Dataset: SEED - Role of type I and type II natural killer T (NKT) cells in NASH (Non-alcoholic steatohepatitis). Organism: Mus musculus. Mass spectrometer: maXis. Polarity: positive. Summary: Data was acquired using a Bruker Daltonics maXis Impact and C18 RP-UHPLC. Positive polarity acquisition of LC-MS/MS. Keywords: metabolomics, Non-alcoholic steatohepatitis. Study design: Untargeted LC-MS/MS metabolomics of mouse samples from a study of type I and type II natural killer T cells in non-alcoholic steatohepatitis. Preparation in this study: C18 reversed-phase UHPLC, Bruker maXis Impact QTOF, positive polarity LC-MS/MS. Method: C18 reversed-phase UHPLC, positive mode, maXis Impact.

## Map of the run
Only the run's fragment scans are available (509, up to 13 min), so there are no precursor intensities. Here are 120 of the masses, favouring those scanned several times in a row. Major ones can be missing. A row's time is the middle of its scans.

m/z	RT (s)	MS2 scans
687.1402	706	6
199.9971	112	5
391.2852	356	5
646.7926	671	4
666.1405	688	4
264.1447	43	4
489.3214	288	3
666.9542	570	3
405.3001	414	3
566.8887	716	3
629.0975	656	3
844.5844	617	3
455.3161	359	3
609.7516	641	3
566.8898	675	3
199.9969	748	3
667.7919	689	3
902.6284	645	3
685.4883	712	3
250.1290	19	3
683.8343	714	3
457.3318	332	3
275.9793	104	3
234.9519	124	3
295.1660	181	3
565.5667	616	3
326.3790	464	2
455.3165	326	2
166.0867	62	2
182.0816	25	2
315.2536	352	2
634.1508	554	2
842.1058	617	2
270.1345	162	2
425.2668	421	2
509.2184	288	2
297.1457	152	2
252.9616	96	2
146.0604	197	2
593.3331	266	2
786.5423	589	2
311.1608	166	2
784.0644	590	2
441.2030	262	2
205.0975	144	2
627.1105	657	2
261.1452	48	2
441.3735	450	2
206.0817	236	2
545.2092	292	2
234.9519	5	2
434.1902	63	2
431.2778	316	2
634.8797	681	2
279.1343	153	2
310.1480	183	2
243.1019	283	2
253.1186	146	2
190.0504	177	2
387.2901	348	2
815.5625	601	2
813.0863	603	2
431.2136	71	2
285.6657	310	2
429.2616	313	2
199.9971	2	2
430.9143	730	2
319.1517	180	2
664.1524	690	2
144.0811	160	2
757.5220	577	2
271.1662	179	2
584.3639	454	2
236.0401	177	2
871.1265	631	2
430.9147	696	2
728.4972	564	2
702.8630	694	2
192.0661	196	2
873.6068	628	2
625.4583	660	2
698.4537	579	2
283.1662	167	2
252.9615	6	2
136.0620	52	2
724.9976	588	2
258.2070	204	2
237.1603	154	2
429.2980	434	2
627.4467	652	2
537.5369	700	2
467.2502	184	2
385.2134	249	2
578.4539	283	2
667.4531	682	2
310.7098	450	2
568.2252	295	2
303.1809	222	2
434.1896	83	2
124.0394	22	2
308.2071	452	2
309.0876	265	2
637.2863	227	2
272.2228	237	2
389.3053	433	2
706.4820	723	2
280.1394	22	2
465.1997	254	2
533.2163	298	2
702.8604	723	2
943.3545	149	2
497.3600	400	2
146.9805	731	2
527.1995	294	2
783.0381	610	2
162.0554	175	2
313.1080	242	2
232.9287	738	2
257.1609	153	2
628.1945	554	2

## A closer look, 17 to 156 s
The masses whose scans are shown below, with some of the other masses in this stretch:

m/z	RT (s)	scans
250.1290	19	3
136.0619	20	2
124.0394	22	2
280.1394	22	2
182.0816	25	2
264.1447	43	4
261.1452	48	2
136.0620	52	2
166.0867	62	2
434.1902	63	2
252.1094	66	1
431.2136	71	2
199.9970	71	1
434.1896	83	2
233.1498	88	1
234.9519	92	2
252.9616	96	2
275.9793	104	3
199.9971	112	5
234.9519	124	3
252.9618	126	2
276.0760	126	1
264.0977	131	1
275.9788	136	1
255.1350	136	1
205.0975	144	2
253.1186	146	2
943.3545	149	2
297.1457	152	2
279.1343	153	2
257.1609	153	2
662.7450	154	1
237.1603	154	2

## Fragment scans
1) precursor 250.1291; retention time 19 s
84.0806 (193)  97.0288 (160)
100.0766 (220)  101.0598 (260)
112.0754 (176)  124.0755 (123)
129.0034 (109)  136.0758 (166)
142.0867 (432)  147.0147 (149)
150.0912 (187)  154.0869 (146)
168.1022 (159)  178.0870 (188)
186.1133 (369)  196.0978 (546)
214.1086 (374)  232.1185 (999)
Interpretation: Ion C10H20NO6+, likely [M+H]+ of C10H19NO6; structure open.
Candidates for C10H19NO6 [M+H]+, with the chance of each:
- 15% O=C(O)CCCCNCC1(O)OCC(O)C1O
- 8% O=C(O)CCCCNCC(=O)C(O)C(O)CO (in silico)
- 77% none of these
Peak formulas, by exact mass:
- 84.0806 = C5H10N+
- 97.0288 = C5H5O2+
- 100.0766 = C5H10NO+
- 101.0598 = C5H9O2+
- 112.0754 = C6H10NO+
- 124.0755 = C7H10NO+
- 136.0758 = C8H10NO+
- 142.0867 = C7H12NO2+
- 150.0912 = C9H12NO+
- 154.0869 = C8H12NO2+
- 168.1022 = C9H14NO2+
- 178.0870 = C10H12NO2+
- 186.1133 = C9H16NO3+ loss of CH2O2 + H2O
- 196.0978 = C10H14NO3+ loss of 3 H2O
- 214.1086 = C10H16NO4+ loss of 2 H2O
- 232.1185 = C10H18NO5+ loss of H2O

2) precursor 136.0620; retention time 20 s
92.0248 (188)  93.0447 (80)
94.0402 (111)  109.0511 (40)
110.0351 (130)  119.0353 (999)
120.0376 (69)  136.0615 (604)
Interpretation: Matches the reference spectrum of Adenine. Formula C5H5N5, ion [M+H]+, structure Nc1ncnc2[nH]cnc12.
Peak formulas, by exact mass:
- 92.0248 = C4H2N3+ loss of CH4N2
- 94.0402 = C4H4N3+ loss of CH2N2
- 109.0511 = C4H5N4+ loss of HCN
- 119.0353 = C5H3N4+ loss of NH3
- 136.0615 = C5H6N5+ (precursor)

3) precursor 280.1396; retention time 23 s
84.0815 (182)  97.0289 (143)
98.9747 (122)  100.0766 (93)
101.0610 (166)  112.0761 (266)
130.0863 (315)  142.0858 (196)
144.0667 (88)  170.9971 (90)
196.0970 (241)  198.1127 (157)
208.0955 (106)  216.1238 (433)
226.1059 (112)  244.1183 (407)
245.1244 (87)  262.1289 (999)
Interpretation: Ion C11H22NO7+, likely [M+H]+ of C11H21NO7; structure open.
Candidates for C11H21NO7 [M+H]+, with the chance of each:
- 6% N-(1-Deoxy-1-fructosyl)valine, CC(C)C(NCC1(O)OC(CO)C(O)C1O)C(=O)O
- 6% N-(1-deoxy-fructopyranos-1-yl)-valine betaine, CC(C)C(NCC1(O)OCC(O)C(O)C1O)C(=O)O
- 5% CC(C)C(NCC(=O)C(O)C(O)C(O)CO)C(=O)O
- 3% O=C(O)CCCCNCC(=O)C(O)C(O)C(O)CO
- 80% none of these
Peak formulas, by exact mass:
- 84.0815 = C5H10N+
- 97.0289 = C5H5O2+
- 100.0766 = C5H10NO+
- 112.0761 = C6H10NO+
- 130.0863 = C6H12NO2+
- 142.0858 = C7H12NO2+
- 144.0667 = C6H10NO3+
- 196.0970 = C10H14NO3+
- 198.1127 = C10H16NO3+
- 216.1238 = C10H18NO4+ loss of CH2O2 + H2O
- 244.1183 = C11H18NO5+ loss of 2 H2O
- 262.1289 = C11H20NO6+ loss of H2O

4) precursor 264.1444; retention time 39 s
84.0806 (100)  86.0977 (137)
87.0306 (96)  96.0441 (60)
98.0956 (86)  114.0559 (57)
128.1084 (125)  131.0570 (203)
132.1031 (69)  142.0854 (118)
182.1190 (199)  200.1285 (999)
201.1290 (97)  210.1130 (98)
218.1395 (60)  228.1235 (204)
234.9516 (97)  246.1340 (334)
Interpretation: The ion is C11H22NO6+. Class: Carboxylic acids and derivatives.
Peak formulas, by exact mass:
- 84.0806 = C5H10N+
- 96.0441 = C5H6NO+
- 98.0956 = C6H12N+
- 114.0559 = C5H8NO2+
- 132.1031 = C6H14NO2+
- 142.0854 = C7H12NO2+
- 200.1285 = C10H18NO3+ loss of CH2O2 + H2O
- 210.1130 = C11H16NO3+ loss of 3 H2O
- 218.1395 = C10H20NO4+ loss of CH2O2
- 228.1235 = C11H18NO4+ loss of 2 H2O
- 246.1340 = C11H20NO5+ loss of H2O

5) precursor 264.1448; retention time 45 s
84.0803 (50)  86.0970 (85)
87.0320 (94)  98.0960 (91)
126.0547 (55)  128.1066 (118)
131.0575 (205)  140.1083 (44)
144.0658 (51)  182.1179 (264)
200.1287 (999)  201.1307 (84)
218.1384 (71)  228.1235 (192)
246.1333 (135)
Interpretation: Ion C11H22NO6+, likely [M+H]+ of C11H21NO6; structure open.
Candidates for C11H21NO6 [M+H]+, with the chance of each:
- 19% CC(C)CC(NCC(=O)C(O)C(O)CO)C(=O)O
- 16% CC(C)CC(NCC1(O)OCC(O)C1O)C(=O)O (in silico)
- 65% none of these
Peak formulas, by exact mass:
- 84.0803 = C5H10N+
- 86.0970 = C5H12N+
- 98.0960 = C6H12N+
- 126.0547 = C6H8NO2+
- 128.1066 = C7H14NO+
- 144.0658 = C6H10NO3+
- 182.1179 = C10H16NO2+
- 200.1287 = C10H18NO3+ loss of CH2O2 + H2O
- 218.1384 = C10H20NO4+ loss of CH2O2
- 228.1235 = C11H18NO4+ loss of 2 H2O
- 246.1333 = C11H20NO5+ loss of H2O

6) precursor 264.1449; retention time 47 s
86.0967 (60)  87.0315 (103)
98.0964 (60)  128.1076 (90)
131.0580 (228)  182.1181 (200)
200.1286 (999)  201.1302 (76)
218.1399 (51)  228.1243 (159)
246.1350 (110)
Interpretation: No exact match. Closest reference: a known compound, CC(C)(C)C(N)C(=O)OCC(=O)C(O)C(O)C(O)CO ([M+H]+ 294.1547), shifted by -30.0106 (-CH2O). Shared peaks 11, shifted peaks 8. That gives C11H21NO6 ([M+H]+). The formula is firmer than the structure.
Peak formulas, by exact mass:
- 86.0967 = C5H12N+
- 98.0964 = C6H12N+
- 128.1076 = C7H14NO+
- 182.1181 = C10H16NO2+
- 200.1286 = C10H18NO3+ loss of CH2O2 + H2O
- 218.1399 = C10H20NO4+ loss of CH2O2
- 228.1243 = C11H18NO4+ loss of 2 H2O
- 246.1350 = C11H20NO5+ loss of H2O

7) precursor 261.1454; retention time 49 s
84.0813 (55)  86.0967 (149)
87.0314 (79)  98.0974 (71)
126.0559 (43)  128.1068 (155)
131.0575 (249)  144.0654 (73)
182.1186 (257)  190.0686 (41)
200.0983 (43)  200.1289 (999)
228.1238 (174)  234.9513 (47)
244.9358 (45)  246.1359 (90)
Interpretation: Ion formula probably C11H21N2O5+.
Peak formulas, by exact mass:
- 84.0813 = C5H10N+
- 86.0967 = C5H12N+
- 98.0974 = C6H12N+
- 126.0559 = C6H8NO2+
- 128.1068 = C7H14NO+
- 144.0654 = C6H10NO3+
- 182.1186 = C10H16NO2+ loss of CH5NO3
- 200.1289 = C10H18NO3+ loss of CH3NO2

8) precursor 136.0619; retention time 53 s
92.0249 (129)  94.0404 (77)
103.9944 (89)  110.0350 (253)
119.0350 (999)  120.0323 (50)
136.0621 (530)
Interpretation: The ion is C5H6N5+. Class: Imidazopyrimidines.
Peak formulas, by exact mass:
- 92.0249 = C4H2N3+ loss of CH4N2
- 94.0404 = C4H4N3+ loss of CH2N2
- 119.0350 = C5H3N4+ loss of NH3
- 136.0621 = C5H6N5+ (precursor)

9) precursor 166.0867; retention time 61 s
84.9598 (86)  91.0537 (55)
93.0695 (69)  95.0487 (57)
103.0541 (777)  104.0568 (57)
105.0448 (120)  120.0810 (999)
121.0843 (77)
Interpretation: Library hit: Phenylalanine; C9H11NO2; [M+H]+; NC(Cc1ccccc1)C(=O)O.
Peak formulas, by exact mass:
- 91.0537 = C7H7+ benzyl/tropylium
- 93.0695 = C7H9+ (*Cc1ccccc1)
- 95.0487 = C6H7O+ loss of C3H5NO
- 103.0541 = C8H7+ loss of CH5NO2
- 120.0810 = C8H10N+ phenylalanine immonium

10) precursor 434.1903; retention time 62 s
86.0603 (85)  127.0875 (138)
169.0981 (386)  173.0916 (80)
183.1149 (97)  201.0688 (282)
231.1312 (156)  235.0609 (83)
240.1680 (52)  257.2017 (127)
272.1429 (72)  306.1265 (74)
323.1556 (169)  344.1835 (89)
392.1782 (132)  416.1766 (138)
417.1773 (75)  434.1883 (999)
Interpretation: Ion C17H32N5O4S2+, likely [M+H]+ of C17H31N5O4S2; structure open. A better scan would help confirm this.
Peak formulas, by exact mass:
- 86.0603 = C4H8NO+
- 127.0875 = C6H11N2O+
- 169.0981 = C8H13N2O2+
- 173.0916 = C7H13N2O3+
- 201.0688 = C8H13N2O2S+
- 240.1680 = C7H22N5O4+
- 272.1429 = C12H22N3O2S+
- 306.1265 = C15H20N3O2S+
- 344.1835 = C16H30N3OS2+ loss of CH2N2O3
- 392.1782 = C15H30N5O3S2+ loss of C2H2O
- 434.1883 = C17H32N5O4S2+ (precursor)

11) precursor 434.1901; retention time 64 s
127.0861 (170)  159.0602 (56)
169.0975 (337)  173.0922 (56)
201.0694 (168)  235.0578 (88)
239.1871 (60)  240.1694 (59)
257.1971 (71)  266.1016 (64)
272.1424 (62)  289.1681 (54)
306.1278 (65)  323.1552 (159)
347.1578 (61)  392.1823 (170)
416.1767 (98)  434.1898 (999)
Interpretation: Ion C17H32N5O4S2+, likely [M+H]+ of C17H31N5O4S2; structure open. A better scan would help confirm this.
Peak formulas, by exact mass:
- 127.0861 = C6H11N2O+
- 169.0975 = C8H13N2O2+
- 173.0922 = C7H13N2O3+
- 239.1871 = C12H23N4O+
- 257.1971 = C12H25N4O2+
- 272.1424 = C12H22N3O2S+
- 306.1278 = C15H20N3O2S+
- 323.1552 = C15H23N4O2S+
- 347.1578 = C14H27N4O2S2+ loss of C3H5NO2
- 434.1898 = C17H32N5O4S2+ (precursor)

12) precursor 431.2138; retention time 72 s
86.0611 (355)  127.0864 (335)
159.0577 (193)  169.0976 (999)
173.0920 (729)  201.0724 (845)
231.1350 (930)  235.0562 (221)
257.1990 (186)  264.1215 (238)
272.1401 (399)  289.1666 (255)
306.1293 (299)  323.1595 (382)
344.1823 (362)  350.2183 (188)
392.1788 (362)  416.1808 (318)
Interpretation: By mass alone: 173.0920 C7H13N2O3+, 169.0976 C8H13N2O2+.

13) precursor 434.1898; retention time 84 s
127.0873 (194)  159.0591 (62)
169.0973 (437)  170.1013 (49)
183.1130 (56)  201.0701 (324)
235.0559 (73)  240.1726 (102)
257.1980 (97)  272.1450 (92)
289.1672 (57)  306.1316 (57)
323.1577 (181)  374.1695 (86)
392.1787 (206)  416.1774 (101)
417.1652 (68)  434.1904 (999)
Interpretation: Ion C17H32N5O4S2+, likely [M+H]+ of C17H31N5O4S2; structure open. Class: Carboxylic acids and derivatives.
Peak formulas, by exact mass:
- 127.0873 = C6H11N2O+
- 159.0591 = C6H11N2OS+
- 169.0973 = C8H13N2O2+
- 183.1130 = C9H15N2O2+
- 257.1980 = C12H25N4O2+
- 289.1672 = C15H21N4O2+
- 306.1316 = C12H24N3O2S2+
- 323.1577 = C12H27N4O2S2+
- 392.1787 = C15H30N5O3S2+ loss of C2H2O
- 416.1774 = C17H30N5O3S2+ loss of H2O
- 434.1904 = C17H32N5O4S2+ (precursor)

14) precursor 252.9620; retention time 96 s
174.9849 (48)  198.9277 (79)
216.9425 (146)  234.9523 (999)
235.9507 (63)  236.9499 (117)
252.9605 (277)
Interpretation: Likely inorganic or metal-containing ion.

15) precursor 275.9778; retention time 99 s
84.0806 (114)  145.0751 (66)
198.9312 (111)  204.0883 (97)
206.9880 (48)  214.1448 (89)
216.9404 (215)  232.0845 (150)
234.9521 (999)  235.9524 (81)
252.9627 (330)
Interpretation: Likely inorganic or metal-containing ion.

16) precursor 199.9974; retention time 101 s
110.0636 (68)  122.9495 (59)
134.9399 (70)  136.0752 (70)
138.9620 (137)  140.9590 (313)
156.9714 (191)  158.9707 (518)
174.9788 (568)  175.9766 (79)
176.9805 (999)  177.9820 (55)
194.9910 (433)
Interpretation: Likely inorganic or metal-containing ion.

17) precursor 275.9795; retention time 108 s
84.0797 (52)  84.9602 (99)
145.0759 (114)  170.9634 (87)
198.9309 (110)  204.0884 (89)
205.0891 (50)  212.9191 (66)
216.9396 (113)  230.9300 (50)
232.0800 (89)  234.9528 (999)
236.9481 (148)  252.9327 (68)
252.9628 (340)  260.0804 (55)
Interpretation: Likely inorganic or metal-containing ion.

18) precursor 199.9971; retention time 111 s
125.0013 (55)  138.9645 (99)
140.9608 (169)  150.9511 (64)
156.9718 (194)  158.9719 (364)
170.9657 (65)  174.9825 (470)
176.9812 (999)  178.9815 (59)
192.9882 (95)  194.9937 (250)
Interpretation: Likely inorganic or metal-containing ion.

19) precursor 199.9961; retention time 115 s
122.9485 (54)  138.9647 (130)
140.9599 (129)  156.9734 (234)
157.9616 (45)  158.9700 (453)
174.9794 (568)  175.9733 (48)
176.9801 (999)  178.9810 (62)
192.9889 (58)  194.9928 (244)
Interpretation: Likely inorganic or metal-containing ion.

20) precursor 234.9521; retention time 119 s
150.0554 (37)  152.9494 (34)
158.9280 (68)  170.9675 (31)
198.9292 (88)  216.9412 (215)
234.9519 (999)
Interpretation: Likely inorganic or metal-containing ion.

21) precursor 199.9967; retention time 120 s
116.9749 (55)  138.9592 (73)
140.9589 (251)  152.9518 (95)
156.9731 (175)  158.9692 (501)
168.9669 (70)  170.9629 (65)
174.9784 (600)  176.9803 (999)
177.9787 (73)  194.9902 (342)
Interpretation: Likely inorganic or metal-containing ion.

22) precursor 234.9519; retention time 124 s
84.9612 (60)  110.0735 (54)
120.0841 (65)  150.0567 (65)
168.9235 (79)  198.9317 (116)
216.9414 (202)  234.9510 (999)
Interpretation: Likely inorganic or metal-containing ion.

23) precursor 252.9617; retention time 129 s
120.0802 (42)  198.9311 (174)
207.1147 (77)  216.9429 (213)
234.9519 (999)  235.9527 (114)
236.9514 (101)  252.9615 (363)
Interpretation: Likely inorganic or metal-containing ion.

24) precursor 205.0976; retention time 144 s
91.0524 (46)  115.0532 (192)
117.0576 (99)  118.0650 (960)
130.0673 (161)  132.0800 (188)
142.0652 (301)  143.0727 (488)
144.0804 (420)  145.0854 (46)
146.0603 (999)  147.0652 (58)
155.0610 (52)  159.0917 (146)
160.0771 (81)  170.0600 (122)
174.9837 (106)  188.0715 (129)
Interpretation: C11H12N2O2, seen as [M+H]+. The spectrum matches Tryptophan, NC(Cc1c[nH]c2ccccc12)C(=O)O (MSI level 2).
Peak formulas, by exact mass:
- 118.0650 = C8H8N+ (*c1c[nH]c2ccccc12)
- 132.0800 = C9H10N+ (*Cc1c[nH]c2ccccc12)
- 142.0652 = C10H8N+ loss of CH5NO2
- 143.0727 = C10H9N+•
- 144.0804 = C10H10N+ loss of CH3NO2
- 146.0603 = C9H8NO+ loss of C2H5NO
- 159.0917 = C10H11N2+ tryptophan immonium
- 170.0600 = C11H8NO+ loss of H2O + NH3
- 188.0715 = C11H10NO2+ loss of NH3

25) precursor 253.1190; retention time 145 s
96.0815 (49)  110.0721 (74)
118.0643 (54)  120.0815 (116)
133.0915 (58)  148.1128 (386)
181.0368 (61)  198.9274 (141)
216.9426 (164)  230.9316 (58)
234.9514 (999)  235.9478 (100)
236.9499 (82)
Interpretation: The ion is C12H17N2O4+. A better scan would help confirm this. Much of the strong signal is not assigned to this ion.

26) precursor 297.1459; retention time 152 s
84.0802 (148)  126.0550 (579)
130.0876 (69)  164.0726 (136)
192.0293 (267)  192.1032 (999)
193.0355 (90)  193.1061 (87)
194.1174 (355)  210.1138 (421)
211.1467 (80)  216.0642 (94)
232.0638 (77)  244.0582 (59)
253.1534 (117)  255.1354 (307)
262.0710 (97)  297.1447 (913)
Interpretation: Ion formula probably C14H21N2O5+. A better scan would help confirm this.

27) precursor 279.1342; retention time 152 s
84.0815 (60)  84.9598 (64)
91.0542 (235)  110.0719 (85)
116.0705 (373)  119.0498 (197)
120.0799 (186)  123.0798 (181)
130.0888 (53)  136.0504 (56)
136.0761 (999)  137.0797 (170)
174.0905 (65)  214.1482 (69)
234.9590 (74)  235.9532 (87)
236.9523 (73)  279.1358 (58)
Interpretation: Likely tyrosyl-proline, NC(Cc1ccc(O)cc1)C(=O)N1CCCC1C(=O)O or a close isomer (C14H18N2O4, [M+H]+). A better scan would help confirm this.
Peak formulas, by exact mass:
- 84.0815 = C5H10N+
- 91.0542 = C7H7+
- 116.0705 = C5H10NO2+
- 119.0498 = C8H7O+
- 120.0799 = C8H10N+
- 123.0798 = C8H11O+
- 136.0761 = C8H10NO+
- 279.1358 = C14H19N2O4+ (precursor)

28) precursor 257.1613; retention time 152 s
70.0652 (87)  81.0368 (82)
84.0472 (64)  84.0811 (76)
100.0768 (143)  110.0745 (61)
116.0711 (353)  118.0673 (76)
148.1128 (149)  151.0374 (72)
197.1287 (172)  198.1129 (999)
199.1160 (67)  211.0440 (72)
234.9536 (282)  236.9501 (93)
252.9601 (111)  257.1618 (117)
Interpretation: By mass alone: 148.1128 C10H14N+, 116.0711 C5H10NO2+, 84.0811 C5H10N+, 70.0652 C4H8N+. Candidate ion formulas, none certain: C11H21N4O3+ 0.13.

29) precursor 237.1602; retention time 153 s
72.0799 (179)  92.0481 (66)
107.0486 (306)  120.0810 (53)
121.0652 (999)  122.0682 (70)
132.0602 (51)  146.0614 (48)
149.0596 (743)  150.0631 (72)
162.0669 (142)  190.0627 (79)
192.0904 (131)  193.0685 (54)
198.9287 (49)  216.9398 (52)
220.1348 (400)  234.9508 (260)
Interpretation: [M+H]+ of C13H20N2O2; best candidate, uncertain: N-(4-aminobutyl)-3-(4-hydroxyphenyl)propanimidic acid, NCCCCNC(=O)CCc1ccc(O)cc1. A better scan would help confirm this.
Candidates for C13H20N2O2 [M+H]+, with the chance of each:
- 69% N-(4-aminobutyl)-3-(4-hydroxyphenyl)propanimidic acid, NCCCCNC(=O)CCc1ccc(O)cc1
- 31% none of these
Peak formulas, by exact mass:
- 72.0799 = C4H10N+
- 107.0486 = C7H7O+
- 120.0810 = C8H10N+
- 121.0652 = C8H9O+
- 149.0596 = C9H9O2+ loss of C4H12N2
- 162.0669 = C10H10O2+•

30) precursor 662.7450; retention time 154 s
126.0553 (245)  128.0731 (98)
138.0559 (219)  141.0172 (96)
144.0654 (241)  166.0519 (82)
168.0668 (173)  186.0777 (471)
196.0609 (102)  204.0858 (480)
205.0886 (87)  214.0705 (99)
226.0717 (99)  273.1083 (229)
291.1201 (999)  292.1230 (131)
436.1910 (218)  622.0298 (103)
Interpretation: By mass alone: 144.0654 C6H10NO3+, 126.0553 C6H8NO2+.

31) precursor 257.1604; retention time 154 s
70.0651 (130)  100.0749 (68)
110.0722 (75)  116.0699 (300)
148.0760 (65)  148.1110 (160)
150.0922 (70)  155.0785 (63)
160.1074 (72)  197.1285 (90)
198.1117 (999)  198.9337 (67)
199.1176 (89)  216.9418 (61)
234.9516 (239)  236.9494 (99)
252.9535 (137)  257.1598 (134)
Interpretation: By mass alone: 150.0922 C9H12NO+, 70.0651 C4H8N+.

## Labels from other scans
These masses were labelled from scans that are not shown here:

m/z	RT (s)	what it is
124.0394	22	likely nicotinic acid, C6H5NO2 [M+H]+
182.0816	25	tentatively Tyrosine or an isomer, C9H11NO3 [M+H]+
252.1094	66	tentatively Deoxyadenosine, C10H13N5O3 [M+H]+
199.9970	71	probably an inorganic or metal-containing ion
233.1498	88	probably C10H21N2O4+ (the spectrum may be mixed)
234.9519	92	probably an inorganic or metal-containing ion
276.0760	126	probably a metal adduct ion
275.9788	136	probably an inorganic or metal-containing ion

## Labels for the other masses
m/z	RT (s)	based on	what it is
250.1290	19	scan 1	probably C10H19NO6 [M+H]+
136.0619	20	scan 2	putatively Adenine, C5H5N5 [M+H]+
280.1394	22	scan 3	probably C11H21NO7 [M+H]+
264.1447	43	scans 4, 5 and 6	probably C11H21NO6 [M+H]+
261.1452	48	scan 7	tentatively C11H21N2O5+
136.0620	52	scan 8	C5H6N5+
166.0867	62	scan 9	putatively Phenylalanine, C9H11NO2 [M+H]+
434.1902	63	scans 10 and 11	probably C17H31N5O4S2 [M+H]+
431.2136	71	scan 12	unknown
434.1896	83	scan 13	probably C17H31N5O4S2 [M+H]+
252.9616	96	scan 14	probably an inorganic or metal-containing ion
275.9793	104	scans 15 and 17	probably an inorganic or metal-containing ion
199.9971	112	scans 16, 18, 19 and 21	probably an inorganic or metal-containing ion
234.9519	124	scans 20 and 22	probably an inorganic or metal-containing ion
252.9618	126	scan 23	probably an inorganic or metal-containing ion
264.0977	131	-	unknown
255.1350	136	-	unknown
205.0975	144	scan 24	putatively Tryptophan, C11H12N2O2 [M+H]+
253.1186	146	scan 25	probably C12H17N2O4+ (the spectrum may be mixed)
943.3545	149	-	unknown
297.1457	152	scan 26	tentatively C14H21N2O5+
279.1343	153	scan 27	likely tyrosyl-proline or an isomer, C14H18N2O4 [M+H]+
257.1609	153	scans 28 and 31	unknown
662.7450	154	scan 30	unknown
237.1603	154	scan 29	tentatively N-(4-aminobutyl)-3-(4-hydroxyphenyl)propanimidic acid, C13H20N2O2 [M+H]+